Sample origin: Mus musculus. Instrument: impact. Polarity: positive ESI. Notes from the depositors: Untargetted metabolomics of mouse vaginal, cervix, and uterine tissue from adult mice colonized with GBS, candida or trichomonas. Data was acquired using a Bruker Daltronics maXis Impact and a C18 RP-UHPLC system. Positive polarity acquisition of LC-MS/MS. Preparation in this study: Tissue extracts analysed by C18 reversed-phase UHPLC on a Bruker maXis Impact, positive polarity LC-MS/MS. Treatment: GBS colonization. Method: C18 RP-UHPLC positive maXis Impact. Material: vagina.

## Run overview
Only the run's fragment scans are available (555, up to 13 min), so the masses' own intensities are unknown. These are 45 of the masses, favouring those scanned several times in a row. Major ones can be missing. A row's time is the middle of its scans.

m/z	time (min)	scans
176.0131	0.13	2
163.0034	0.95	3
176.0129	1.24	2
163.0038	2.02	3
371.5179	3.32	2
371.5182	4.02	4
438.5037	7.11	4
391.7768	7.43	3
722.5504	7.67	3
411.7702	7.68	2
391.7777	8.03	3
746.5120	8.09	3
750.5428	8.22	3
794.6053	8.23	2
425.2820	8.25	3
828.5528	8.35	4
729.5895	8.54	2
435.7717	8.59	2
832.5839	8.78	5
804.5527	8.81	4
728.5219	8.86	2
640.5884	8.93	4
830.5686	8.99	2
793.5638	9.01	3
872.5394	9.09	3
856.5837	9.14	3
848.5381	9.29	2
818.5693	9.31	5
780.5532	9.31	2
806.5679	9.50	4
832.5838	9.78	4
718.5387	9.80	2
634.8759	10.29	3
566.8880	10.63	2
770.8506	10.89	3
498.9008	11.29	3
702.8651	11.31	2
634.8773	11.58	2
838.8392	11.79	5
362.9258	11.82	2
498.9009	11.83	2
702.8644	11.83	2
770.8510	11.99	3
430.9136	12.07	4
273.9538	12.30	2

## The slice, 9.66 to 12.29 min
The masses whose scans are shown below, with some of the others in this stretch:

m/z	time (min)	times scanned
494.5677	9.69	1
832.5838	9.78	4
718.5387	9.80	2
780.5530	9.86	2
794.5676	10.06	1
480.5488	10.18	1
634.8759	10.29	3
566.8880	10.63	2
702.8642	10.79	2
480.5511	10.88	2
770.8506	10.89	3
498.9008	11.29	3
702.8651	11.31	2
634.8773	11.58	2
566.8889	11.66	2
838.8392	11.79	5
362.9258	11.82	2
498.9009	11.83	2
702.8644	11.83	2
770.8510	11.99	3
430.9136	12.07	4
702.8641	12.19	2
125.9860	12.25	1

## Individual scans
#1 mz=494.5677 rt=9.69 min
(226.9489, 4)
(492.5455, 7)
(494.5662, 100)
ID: Likely inorganic or metal-containing ion. This scan alone may not settle the call. Estimated probability 0.78.

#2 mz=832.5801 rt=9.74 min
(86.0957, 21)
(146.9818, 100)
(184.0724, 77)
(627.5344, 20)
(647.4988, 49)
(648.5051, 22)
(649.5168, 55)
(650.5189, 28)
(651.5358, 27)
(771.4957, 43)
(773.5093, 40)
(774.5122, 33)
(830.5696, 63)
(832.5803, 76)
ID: Tentative composition C48H83NO8P+. This scan alone may not settle the call. Estimated probability 0.72.
Peaks:
- 86.0957: C5H12N+
- 184.0724: C5H15NO4P+
- 627.5344: C41H71O4+
- 647.4988: C36H72O7P+
- 773.5093: C45H74O8P+
- 774.5122: C44H73NO8P+
- 832.5803: precursor

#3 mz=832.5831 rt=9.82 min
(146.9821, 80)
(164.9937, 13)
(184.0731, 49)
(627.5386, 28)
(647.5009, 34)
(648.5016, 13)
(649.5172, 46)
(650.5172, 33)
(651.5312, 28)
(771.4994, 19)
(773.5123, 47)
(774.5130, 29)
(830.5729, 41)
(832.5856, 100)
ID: Tentative composition C46H84NNaO8P+. Estimated probability 0.61. Class: Glycerophospholipids.
Peaks:
- 146.9821: C2H5NaO4P+
- 164.9937: C2H7NaO5P+
- 773.5123: C43H75NaO8P+
- 774.5130: C43H76NaO8P+•
- 832.5856: precursor

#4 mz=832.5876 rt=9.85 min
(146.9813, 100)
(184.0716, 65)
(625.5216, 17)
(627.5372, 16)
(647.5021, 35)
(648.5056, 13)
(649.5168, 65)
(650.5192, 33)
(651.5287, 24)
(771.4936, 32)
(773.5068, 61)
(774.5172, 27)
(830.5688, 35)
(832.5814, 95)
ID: Tentative composition C46H84NNaO8P+. Estimated probability 0.61.
Peaks:
- 146.9813: C2H5NaO4P+
- 773.5068: C43H75NaO8P+
- 774.5172: C43H76NaO8P+•
- 832.5814: precursor

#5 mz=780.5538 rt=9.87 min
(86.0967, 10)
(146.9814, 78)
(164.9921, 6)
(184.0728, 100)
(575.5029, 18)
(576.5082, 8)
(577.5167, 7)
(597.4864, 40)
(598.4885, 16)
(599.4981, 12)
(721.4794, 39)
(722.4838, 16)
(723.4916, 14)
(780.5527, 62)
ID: Tentative composition C42H80NNaO8P+. Estimated probability 0.62. Class: Glycerophospholipids.
Peaks:
- 86.0967: C5H12N+
- 146.9814: C2H5NaO4P+
- 164.9921: C2H7NaO5P+
- 721.4794: C39H71NaO8P+
- 723.4916: C39H73NaO8P+
- 780.5527: precursor

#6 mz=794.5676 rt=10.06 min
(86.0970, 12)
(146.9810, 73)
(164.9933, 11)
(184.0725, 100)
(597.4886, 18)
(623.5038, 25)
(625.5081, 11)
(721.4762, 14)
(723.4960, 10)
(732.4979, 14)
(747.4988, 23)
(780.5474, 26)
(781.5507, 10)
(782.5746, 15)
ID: Ion C45H81NO8P+, likely [M+H]+ of C45H80NO8P; structure open. Estimated probability 0.89. Class: Glycerophospholipids.
Peaks:
- 86.0970: C5H12N+
- 184.0725: C5H15NO4P+
- 721.4762: C41H70O8P+
- 723.4960: C41H72O8P+
- 732.4979: C42H71NO7P+

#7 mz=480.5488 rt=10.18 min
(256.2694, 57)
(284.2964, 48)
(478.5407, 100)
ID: Ion formula C33H70N+; adduct and structure open. This scan alone may not settle the call.

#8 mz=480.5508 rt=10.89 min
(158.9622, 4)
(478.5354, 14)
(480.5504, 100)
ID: Ion formula C33H70N+; adduct and structure open.

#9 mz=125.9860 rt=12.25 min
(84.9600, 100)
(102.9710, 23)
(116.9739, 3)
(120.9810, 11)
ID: Probably not a sample metabolite as such: calcium adduct ion, CaC3H4NO2+. Estimated probability 0.65.

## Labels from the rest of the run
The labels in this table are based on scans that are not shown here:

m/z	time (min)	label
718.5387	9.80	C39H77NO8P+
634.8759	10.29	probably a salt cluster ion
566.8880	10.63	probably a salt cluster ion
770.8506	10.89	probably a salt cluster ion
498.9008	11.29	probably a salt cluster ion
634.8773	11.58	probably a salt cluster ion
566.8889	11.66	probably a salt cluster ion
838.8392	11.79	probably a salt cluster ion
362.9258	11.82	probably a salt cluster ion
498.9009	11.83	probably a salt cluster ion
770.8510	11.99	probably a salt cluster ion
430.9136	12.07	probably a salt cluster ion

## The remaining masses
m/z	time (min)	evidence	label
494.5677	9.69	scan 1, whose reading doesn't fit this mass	unknown
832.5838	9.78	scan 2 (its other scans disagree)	tentatively C48H83NO8P+
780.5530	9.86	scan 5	tentatively C42H80NNaO8P+
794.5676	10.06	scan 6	probably C45H80NO8P [M+H]+
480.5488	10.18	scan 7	probably C33H70N+
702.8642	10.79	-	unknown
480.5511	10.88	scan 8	probably C33H70N+
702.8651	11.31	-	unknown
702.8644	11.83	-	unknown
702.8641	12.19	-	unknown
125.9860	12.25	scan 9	probably a calcium adduct ion